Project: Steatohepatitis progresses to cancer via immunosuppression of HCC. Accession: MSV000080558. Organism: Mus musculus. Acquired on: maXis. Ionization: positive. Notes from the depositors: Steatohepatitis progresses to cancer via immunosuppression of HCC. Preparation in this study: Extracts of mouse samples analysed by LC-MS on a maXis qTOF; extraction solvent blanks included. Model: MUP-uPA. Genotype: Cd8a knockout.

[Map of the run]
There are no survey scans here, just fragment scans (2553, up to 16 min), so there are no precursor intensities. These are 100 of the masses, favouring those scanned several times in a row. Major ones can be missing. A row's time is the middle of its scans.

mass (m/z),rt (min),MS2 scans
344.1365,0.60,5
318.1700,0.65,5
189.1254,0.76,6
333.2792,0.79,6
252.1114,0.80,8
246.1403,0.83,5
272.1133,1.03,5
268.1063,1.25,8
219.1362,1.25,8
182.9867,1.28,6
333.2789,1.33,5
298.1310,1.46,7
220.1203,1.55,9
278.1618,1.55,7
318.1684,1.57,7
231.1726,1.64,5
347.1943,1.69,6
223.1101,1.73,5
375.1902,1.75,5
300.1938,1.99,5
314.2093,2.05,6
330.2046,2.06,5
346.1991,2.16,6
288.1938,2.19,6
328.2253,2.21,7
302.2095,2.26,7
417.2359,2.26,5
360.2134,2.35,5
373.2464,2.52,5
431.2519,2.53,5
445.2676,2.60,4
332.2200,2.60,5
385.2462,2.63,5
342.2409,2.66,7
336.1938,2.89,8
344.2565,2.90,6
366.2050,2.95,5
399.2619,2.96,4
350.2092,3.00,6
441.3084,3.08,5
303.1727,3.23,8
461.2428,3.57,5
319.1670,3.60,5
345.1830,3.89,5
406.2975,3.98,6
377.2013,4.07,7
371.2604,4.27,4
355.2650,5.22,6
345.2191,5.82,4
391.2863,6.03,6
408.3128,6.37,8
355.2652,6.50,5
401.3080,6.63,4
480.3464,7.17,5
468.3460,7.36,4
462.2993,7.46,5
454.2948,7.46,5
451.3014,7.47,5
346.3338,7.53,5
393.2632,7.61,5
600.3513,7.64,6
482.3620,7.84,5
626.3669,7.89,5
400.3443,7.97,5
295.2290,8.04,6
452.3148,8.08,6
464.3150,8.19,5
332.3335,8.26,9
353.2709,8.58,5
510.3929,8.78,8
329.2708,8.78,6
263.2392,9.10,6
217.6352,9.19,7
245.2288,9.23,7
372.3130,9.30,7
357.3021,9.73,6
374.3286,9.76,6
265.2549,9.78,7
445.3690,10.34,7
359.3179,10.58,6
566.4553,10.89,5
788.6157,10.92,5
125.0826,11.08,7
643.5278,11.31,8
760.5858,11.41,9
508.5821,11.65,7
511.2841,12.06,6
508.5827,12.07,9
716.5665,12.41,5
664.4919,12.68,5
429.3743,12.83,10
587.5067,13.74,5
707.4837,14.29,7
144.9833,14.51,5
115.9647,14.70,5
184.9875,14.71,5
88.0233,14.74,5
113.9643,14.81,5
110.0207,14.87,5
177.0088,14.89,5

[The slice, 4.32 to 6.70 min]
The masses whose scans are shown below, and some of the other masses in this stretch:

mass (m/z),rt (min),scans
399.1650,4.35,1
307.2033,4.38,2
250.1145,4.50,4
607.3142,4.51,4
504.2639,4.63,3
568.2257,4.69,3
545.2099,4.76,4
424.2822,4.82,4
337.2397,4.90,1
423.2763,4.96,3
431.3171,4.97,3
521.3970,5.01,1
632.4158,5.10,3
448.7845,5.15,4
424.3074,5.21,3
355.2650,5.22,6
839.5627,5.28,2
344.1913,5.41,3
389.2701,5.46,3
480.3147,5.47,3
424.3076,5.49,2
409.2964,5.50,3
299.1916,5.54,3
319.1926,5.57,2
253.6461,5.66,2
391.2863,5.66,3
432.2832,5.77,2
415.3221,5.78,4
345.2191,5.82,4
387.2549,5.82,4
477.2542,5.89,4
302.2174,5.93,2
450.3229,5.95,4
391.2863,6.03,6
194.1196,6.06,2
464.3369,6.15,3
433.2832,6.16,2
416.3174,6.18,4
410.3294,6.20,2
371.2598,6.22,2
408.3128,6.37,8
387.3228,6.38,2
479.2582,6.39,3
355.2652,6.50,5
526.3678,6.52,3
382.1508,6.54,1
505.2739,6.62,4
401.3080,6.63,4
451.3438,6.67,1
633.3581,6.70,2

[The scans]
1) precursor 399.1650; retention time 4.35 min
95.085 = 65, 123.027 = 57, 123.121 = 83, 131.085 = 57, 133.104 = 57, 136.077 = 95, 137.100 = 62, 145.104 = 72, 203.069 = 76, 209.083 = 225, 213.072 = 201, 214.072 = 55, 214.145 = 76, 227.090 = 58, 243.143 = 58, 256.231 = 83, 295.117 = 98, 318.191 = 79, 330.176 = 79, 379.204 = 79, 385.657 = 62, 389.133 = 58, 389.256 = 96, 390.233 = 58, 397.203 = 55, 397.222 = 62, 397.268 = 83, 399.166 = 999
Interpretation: No annotation.

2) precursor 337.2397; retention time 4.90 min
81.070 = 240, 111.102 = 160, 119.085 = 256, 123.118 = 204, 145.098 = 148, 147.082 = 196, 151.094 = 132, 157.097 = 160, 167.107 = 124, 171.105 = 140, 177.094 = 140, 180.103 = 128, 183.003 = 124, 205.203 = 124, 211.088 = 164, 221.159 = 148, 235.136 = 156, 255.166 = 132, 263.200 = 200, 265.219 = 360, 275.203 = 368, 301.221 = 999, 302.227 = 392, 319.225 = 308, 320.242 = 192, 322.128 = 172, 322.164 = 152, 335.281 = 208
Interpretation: The ion is C20H33O4+. (p = 0.93).
Peaks: 319.225 = C20H31O3+ loss of H2O; 301.221 = C20H29O2+ loss of 2 H2O; 275.203 = C18H27O2+ loss of C2H6O2; 265.219 = C17H29O2+ loss of C3H4O2; 263.200 = C17H27O2+ loss of C3H6O2; 235.136 = C14H19O3+ loss of C6H14O; 167.107 = C10H15O2+ loss of C10H18O2; 147.082 = C10H11O+ loss of C10H22O3; 123.118 = C9H15+; 119.085 = C9H11+; 81.070 = C6H9+

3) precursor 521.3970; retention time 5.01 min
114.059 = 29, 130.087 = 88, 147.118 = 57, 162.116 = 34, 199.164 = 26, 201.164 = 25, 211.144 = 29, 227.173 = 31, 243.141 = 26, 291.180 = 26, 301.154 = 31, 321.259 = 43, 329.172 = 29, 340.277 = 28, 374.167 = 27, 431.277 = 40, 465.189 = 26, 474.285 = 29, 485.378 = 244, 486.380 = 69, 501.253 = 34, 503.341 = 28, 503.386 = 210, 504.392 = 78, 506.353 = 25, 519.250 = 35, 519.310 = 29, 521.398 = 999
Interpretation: The ion is C30H53N2O5+. (p = 0.92). Class: Steroids and steroid derivatives.
Peaks: 521.398 = precursor; 503.386 = C30H51N2O4+ loss of H2O; 485.378 = C30H49N2O3+ loss of 2 H2O; 321.259 = C19H33N2O2+; 243.141 = C16H19O2+; 211.144 = C11H19N2O2+; 201.164 = C15H21+; 147.118 = C11H15+; 130.087 = C6H12NO2+
Structure candidates for C30H52N2O5 [M+H]+, most likely first: Lys-CDCA, CC(CCC(=O)NC(CCCCN)C(=O)O)C1CCC2C3C(O)CC4CC(O)CCC4(C)C3CCC12C, p=0.07; CC(CCC(=O)NCCCCC(N)C(=O)O)C1CCC2C3C(O)CC4CC(O)CCC4(C)C3CCC12C (in silico), p=0.04; not listed, p=0.89

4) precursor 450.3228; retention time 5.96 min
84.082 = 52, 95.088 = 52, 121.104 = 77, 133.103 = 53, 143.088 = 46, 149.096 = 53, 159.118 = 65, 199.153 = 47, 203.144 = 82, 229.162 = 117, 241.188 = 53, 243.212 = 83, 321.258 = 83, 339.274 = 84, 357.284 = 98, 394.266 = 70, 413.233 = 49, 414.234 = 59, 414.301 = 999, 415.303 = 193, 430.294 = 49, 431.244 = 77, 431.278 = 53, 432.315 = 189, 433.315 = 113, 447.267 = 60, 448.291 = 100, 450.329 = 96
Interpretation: Ion C26H44NO5+, likely [M+H]+ of C26H43NO5; structure open. (p = 0.90).
Peaks: 432.315 = C26H42NO4+ loss of H2O; 414.301 = C26H40NO3+ loss of 2 H2O; 357.284 = C24H37O2+ loss of C2H7NO3; 339.274 = C24H35O+; 321.258 = C24H33+; 243.212 = C18H27+; 229.162 = C16H21O+; 203.144 = C14H19O+; 159.118 = C12H15+; 149.096 = C10H13O+; 133.103 = C10H13+; 121.104 = C9H13+; 84.082 = C5H10N+

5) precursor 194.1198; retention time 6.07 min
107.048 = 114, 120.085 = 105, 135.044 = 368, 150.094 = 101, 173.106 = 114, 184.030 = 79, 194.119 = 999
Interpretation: Ion C11H16NO2+, likely [M+H]+ of C11H15NO2; structure open. A better scan would help confirm this. (p = 0.74).
Peaks: 194.119 = precursor; 150.094 = C9H12NO+ loss of C2H4O; 135.044 = C8H7O2+ loss of C3H9N; 107.048 = C7H7O+ loss of C4H9NO

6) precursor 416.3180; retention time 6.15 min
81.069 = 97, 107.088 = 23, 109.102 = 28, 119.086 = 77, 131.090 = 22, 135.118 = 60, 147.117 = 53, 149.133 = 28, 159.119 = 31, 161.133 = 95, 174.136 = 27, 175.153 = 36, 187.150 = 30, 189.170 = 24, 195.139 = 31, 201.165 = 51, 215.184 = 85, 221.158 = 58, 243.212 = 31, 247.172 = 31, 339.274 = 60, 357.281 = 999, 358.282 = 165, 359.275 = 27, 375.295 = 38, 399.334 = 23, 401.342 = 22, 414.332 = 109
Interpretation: Ion formula probably C26H42NO3+. (p = 0.89). Class: Steroids and steroid derivatives. A better scan would help confirm this.
Peaks: 357.281 = C24H37O2+ loss of C2H5NO; 339.274 = C24H35O+ loss of C2H7NO2; 201.165 = C15H21+; 161.133 = C12H17+; 147.117 = C11H15+; 135.118 = C10H15+; 119.086 = C9H11+; 81.069 = C6H9+

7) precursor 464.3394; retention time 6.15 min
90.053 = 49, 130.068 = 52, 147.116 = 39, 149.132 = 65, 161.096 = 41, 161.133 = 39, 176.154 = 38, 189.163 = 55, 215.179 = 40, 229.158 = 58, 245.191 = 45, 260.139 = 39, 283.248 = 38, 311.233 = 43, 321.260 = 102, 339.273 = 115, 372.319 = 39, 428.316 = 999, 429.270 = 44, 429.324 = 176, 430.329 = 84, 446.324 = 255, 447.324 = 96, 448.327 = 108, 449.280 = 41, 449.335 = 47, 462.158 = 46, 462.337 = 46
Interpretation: Ion C27H46NO5+, likely [M+H]+ of C27H45NO5; structure open. (p = 0.78). Class: Steroids and steroid derivatives.
Peaks: 446.324 = C27H44NO4+ loss of H2O; 428.316 = C27H42NO3+ loss of 2 H2O; 339.273 = C24H35O+; 321.260 = C24H33+; 245.191 = C17H25O+; 229.158 = C16H21O+; 215.179 = C16H23+; 189.163 = C14H21+; 161.096 = C11H13O+; 149.132 = C11H17+

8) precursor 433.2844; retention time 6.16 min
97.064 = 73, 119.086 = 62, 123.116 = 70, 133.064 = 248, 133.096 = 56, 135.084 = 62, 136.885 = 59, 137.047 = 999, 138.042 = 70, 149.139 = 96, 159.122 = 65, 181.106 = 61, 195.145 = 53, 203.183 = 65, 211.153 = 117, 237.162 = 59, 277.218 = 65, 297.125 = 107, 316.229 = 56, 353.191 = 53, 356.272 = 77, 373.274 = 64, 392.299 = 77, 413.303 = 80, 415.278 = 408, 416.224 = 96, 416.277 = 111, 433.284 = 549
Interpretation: Losses from the precursor: H2O to 415.278. Small ions: 149.139 C5H17N4O+, 133.096 C5H13N2O2+.

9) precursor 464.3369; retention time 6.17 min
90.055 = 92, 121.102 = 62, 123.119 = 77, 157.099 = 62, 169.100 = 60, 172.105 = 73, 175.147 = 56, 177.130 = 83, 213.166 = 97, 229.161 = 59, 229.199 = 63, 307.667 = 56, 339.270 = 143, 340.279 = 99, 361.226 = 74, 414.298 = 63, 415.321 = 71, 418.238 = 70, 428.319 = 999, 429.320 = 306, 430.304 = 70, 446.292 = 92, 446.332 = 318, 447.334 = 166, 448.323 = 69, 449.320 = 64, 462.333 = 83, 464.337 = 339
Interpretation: Ion formula probably C27H46NO5+. (p = 0.80). Class: Steroids and steroid derivatives.
Peaks: 464.337 = precursor; 446.332 = C27H44NO4+ loss of H2O; 428.319 = C27H42NO3+ loss of 2 H2O; 414.298 = C26H40NO3+; 339.270 = C24H35O+; 229.199 = C17H25+; 229.161 = C16H21O+; 213.166 = C16H21+; 177.130 = C12H17O+; 175.147 = C13H19+; 169.100 = C13H13+; 123.119 = C9H15+; 121.102 = C9H13+; 90.055 = C3H8NO2+

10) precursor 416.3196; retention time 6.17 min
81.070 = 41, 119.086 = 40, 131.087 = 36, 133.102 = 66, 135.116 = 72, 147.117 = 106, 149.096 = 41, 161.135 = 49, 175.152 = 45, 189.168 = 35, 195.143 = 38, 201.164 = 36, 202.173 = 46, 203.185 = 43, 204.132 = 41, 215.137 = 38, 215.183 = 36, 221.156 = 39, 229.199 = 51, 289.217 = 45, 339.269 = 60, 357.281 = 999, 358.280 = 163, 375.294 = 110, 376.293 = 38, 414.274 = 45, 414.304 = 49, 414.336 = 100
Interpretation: Ion formula probably C26H42NO3+. (p = 0.89). Class: Steroids and steroid derivatives. A better scan would help confirm this.
Peaks: 375.294 = C24H39O3+ loss of C2H3N; 358.280 = C23H36NO2+ loss of C3H6O; 357.281 = C24H37O2+ loss of C2H5NO; 339.269 = C24H35O+ loss of C2H7NO2; 289.217 = C19H29O2+ loss of C7H13NO; 229.199 = C17H25+ loss of C9H17NO3; 161.135 = C12H17+; 149.096 = C10H13O+; 147.117 = C11H15+; 135.116 = C10H15+; 133.102 = C10H13+; 81.070 = C6H9+

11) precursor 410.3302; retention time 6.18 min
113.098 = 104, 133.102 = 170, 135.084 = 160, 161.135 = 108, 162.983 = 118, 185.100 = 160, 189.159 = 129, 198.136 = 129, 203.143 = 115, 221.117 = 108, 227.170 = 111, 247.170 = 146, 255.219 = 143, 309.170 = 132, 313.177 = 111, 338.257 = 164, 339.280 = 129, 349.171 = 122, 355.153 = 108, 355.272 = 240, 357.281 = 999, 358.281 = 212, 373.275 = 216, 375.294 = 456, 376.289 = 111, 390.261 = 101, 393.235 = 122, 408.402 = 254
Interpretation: Ion formula probably C24H44NO4+.

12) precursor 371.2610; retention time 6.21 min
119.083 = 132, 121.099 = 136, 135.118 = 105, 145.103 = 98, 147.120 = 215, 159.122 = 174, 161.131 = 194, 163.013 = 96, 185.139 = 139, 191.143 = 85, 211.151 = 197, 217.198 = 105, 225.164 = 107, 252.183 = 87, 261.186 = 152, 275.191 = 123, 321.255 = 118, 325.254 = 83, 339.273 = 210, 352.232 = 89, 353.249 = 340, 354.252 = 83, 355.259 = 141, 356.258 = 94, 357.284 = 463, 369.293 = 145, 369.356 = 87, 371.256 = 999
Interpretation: Ion formula probably C24H35O3+.

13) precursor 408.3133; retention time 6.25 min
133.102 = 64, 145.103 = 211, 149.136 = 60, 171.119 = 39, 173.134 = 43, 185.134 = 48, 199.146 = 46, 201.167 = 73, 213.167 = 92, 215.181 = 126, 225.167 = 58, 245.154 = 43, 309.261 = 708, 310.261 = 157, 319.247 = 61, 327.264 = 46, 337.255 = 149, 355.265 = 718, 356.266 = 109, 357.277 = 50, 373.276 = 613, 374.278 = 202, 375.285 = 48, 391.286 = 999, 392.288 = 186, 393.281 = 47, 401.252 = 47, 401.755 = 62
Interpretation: Tentatively 12-Ketolithocholic acid, CC(CCC(=O)O)C1CCC2C3CCC4CC(O)CCC4(C)C3CC(=O)C12C (C24H38O4, [M+NH4]+). (p = 0.56). Class: Steroids and steroid derivatives.
Peaks: 391.286 = C24H39O4+ loss of NH3; 373.276 = C24H37O3+ loss of H2O + NH3; 355.265 = C24H35O2+ loss of 2 H2O + NH3; 337.255 = C24H33O+; 319.247 = C24H31+; 309.261 = C23H33+; 215.181 = C16H23+ loss of C8H19NO4; 213.167 = C16H21+; 201.167 = C15H21+; 185.134 = C14H17+; 173.134 = C13H17+; 145.103 = C11H13+; 133.102 = C10H13+
Structure candidates for C24H38O4 [M+NH4]+, most likely first: 12-Ketolithocholic acid, CC(CCC(=O)O)C1CCC2C3CCC4CC(O)CCC4(C)C3CC(=O)C12C, p=0.56; 7beta-Hydroxy-12-oxo-5beta-cholan-24-oic Acid, CC(CCC(=O)O)C1CCC2C3C(O)CC4CCCCC4(C)C3CC(=O)C12C, p=0.07; 3a,7k-chenodeoxy-cholic-acid, CC(CCC(=O)O)C1CCC2C3C(=O)CC4CC(O)CCC4(C)C3CCC12C, p=0.06; not listed, p=0.31

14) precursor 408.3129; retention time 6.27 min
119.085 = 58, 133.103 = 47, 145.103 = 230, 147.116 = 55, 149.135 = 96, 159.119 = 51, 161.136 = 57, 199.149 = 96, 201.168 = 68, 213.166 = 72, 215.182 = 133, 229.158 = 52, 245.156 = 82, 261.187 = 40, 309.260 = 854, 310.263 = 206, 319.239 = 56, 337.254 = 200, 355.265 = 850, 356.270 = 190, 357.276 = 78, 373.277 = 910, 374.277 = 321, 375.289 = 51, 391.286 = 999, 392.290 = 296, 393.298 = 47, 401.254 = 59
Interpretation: Tentatively 12-Ketolithocholic acid, CC(CCC(=O)O)C1CCC2C3CCC4CC(O)CCC4(C)C3CC(=O)C12C (C24H38O4, [M+NH4]+). (p = 0.56). Class: Steroids and steroid derivatives.
Peaks: 391.286 = C24H39O4+ loss of NH3; 373.277 = C24H37O3+ loss of H2O + NH3; 355.265 = C24H35O2+ loss of 2 H2O + NH3; 337.254 = C24H33O+; 309.260 = C23H33+; 261.187 = C17H25O2+ loss of C7H17NO2; 215.182 = C16H23+ loss of C8H19NO4; 213.166 = C16H21+; 199.149 = C15H19+; 159.119 = C12H15+; 147.116 = C11H15+; 145.103 = C11H13+; 133.103 = C10H13+; 119.085 = C9H11+
Structure candidates for C24H38O4 [M+NH4]+, most likely first: 12-Ketolithocholic acid, CC(CCC(=O)O)C1CCC2C3CCC4CC(O)CCC4(C)C3CC(=O)C12C, p=0.56; 7beta-Hydroxy-12-oxo-5beta-cholan-24-oic Acid, CC(CCC(=O)O)C1CCC2C3C(O)CC4CCCCC4(C)C3CC(=O)C12C, p=0.07; 3a,7k-chenodeoxy-cholic-acid, CC(CCC(=O)O)C1CCC2C3C(=O)CC4CC(O)CCC4(C)C3CCC12C, p=0.06; not listed, p=0.31

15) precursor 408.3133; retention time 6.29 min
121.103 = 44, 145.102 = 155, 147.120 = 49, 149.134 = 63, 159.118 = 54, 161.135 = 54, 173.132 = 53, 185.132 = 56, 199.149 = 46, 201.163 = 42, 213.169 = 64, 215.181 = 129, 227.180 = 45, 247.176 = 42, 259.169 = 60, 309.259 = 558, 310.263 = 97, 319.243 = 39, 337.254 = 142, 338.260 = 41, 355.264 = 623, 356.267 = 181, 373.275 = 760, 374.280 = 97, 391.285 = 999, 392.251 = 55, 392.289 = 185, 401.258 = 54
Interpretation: Tentatively 12-Ketolithocholic acid, CC(CCC(=O)O)C1CCC2C3CCC4CC(O)CCC4(C)C3CC(=O)C12C (C24H38O4, [M+NH4]+). (p = 0.56). Class: Steroids and steroid derivatives.
Peaks: 391.285 = C24H39O4+ loss of NH3; 373.275 = C24H37O3+ loss of H2O + NH3; 355.264 = C24H35O2+ loss of 2 H2O + NH3; 337.254 = C24H33O+; 309.259 = C23H33+; 215.181 = C16H23+ loss of C8H19NO4; 201.163 = C15H21+; 199.149 = C15H19+; 185.132 = C14H17+; 173.132 = C13H17+; 161.135 = C12H17+; 159.118 = C12H15+; 149.134 = C11H17+; 145.102 = C11H13+; 121.103 = C9H13+
Structure candidates for C24H38O4 [M+NH4]+, most likely first: 12-Ketolithocholic acid, CC(CCC(=O)O)C1CCC2C3CCC4CC(O)CCC4(C)C3CC(=O)C12C, p=0.56; 7beta-Hydroxy-12-oxo-5beta-cholan-24-oic Acid, CC(CCC(=O)O)C1CCC2C3C(O)CC4CCCCC4(C)C3CC(=O)C12C, p=0.07; 3a,7k-chenodeoxy-cholic-acid, CC(CCC(=O)O)C1CCC2C3C(=O)CC4CC(O)CCC4(C)C3CCC12C, p=0.06; not listed, p=0.31

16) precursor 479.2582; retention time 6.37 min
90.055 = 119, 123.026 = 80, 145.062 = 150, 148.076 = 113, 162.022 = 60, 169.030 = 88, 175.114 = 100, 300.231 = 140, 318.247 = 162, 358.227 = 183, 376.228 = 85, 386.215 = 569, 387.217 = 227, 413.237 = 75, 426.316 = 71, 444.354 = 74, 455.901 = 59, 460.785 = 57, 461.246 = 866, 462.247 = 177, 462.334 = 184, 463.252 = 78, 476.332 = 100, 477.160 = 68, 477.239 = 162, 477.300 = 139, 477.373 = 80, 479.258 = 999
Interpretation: Tentatively LTD4, CCCCCC=CCC=CC=CC=CC(SCC(N)C(=O)NCC(=O)O)C(O)CCCC(=O)O or a related isomer (C25H40N2O6S, [M+H-H2O]+). A better scan would help confirm this. (p = 0.51).
Peaks: 479.258 = precursor; 461.246 = C25H37N2O4S+ loss of H2O; 386.215 = C23H32NO2S+ loss of C2H7NO3; 162.022 = C5H8NO3S+; 148.076 = C9H10NO+; 145.062 = C5H9N2O3+; 123.026 = C7H7S+; 90.055 = C3H8NO2+

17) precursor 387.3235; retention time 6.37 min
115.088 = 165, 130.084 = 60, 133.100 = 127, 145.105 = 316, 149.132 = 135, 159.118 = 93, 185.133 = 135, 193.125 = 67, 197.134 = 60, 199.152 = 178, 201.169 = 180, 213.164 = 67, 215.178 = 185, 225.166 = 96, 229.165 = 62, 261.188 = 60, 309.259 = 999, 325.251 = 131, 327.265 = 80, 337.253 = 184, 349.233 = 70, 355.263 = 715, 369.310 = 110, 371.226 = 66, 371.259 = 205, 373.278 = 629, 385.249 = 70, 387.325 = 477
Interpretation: The ion is C21H43N2O4+. A better scan would help confirm this. Much of the strong signal is not assigned to this ion.

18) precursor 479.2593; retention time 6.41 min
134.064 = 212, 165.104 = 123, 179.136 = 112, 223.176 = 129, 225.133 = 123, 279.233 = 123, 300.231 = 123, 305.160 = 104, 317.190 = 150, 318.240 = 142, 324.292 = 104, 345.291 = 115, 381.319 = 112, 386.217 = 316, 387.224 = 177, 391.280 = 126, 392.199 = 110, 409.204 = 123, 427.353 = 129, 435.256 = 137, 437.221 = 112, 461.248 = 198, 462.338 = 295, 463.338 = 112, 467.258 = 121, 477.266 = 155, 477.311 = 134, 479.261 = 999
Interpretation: Tentatively LTD4, CCCCCC=CCC=CC=CC=CC(SCC(N)C(=O)NCC(=O)O)C(O)CCCC(=O)O or a related isomer (C25H40N2O6S, [M+H-H2O]+). A better scan would help confirm this. (p = 0.53).
Peaks: 479.261 = precursor; 461.248 = C25H37N2O4S+ loss of H2O; 409.204 = C22H33O5S+ loss of C3H6N2; 391.280 = C23H39N2OS+ loss of C2O4; 387.224 = C20H35O5S+ loss of C5H4N2; 386.217 = C23H32NO2S+ loss of C2H7NO3; 345.291 = C22H37N2O+ loss of C3H2O4S; 305.160 = C18H25O2S+ loss of C7H14N2O3; 279.233 = C18H31O2+; 225.133 = C13H21OS+; 165.104 = C9H13N2O+; 134.064 = C5H12NOS+

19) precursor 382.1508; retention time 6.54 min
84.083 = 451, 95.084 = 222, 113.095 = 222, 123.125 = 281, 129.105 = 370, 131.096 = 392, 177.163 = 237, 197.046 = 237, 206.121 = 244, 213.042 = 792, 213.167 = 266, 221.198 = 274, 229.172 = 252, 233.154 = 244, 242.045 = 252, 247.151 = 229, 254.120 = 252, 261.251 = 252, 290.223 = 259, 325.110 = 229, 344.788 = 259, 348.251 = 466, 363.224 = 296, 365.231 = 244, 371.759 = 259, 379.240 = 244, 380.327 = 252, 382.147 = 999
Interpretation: Losses from the precursor: C6H8O6 to 206.121. Small ions: 84.083 C5H10N+.

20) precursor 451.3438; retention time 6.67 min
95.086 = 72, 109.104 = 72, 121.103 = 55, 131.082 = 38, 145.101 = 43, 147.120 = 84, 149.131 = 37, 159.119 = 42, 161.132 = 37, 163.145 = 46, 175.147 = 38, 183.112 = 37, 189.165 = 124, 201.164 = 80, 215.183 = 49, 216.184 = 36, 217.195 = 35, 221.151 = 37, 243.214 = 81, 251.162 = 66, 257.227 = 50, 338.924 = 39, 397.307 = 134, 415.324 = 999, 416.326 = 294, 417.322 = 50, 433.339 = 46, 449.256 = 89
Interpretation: Ion C27H47O5+, likely [M+H]+ of C27H46O5; structure open. (p = 0.82).
Peaks: 433.339 = C27H45O4+ loss of H2O; 415.324 = C27H43O3+ loss of 2 H2O; 397.307 = C27H41O2+ loss of 3 H2O; 257.227 = C19H29+ loss of C8H18O5; 243.214 = C18H27+; 215.183 = C16H23+; 201.164 = C15H21+; 189.165 = C14H21+; 159.119 = C12H15+; 145.101 = C11H13+; 121.103 = C9H13+; 95.086 = C7H11+

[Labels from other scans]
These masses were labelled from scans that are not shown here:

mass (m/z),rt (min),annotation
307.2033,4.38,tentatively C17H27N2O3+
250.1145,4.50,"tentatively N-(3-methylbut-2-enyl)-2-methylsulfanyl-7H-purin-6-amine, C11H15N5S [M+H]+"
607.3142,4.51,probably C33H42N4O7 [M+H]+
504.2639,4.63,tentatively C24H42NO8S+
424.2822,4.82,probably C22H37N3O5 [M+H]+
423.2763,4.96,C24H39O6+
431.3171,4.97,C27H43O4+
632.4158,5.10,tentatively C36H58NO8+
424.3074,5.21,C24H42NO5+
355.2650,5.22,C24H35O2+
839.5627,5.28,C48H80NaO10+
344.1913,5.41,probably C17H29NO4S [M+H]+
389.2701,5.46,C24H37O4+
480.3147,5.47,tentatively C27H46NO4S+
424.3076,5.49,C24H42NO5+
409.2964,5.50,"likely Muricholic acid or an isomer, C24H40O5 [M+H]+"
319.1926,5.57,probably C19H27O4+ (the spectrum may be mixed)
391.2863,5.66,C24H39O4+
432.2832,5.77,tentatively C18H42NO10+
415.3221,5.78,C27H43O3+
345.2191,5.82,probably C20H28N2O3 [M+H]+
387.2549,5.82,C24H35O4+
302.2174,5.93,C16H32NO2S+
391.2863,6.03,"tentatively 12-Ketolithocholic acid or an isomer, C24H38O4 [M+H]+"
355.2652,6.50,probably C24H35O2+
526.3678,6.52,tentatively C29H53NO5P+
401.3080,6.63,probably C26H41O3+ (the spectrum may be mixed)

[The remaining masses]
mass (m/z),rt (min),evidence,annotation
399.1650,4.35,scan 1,no label
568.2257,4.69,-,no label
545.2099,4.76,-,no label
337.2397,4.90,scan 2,C20H33O4+
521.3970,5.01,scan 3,C30H53N2O5+
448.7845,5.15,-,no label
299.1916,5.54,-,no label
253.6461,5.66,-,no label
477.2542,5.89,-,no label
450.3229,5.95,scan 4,probably C26H43NO5 [M+H]+
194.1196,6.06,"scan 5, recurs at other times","probably C11H15NO2 [M+H]+ (perhaps background, or a peak's tail)"
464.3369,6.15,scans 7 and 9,probably C27H45NO5 [M+H]+
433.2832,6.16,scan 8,no label
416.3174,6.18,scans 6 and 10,tentatively C26H42NO3+
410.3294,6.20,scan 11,tentatively C24H44NO4+
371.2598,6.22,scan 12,tentatively C24H35O3+
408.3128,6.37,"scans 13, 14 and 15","tentatively 12-Ketolithocholic acid, C24H38O4 [M+NH4]+"
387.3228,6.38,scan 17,probably C21H43N2O4+ (the spectrum may be mixed)
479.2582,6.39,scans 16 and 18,"tentatively LTD4 or an isomer, C25H40N2O6S [M+H-H2O]+"
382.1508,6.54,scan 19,no label
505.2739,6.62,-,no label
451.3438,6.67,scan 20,probably C27H46O5 [M+H]+
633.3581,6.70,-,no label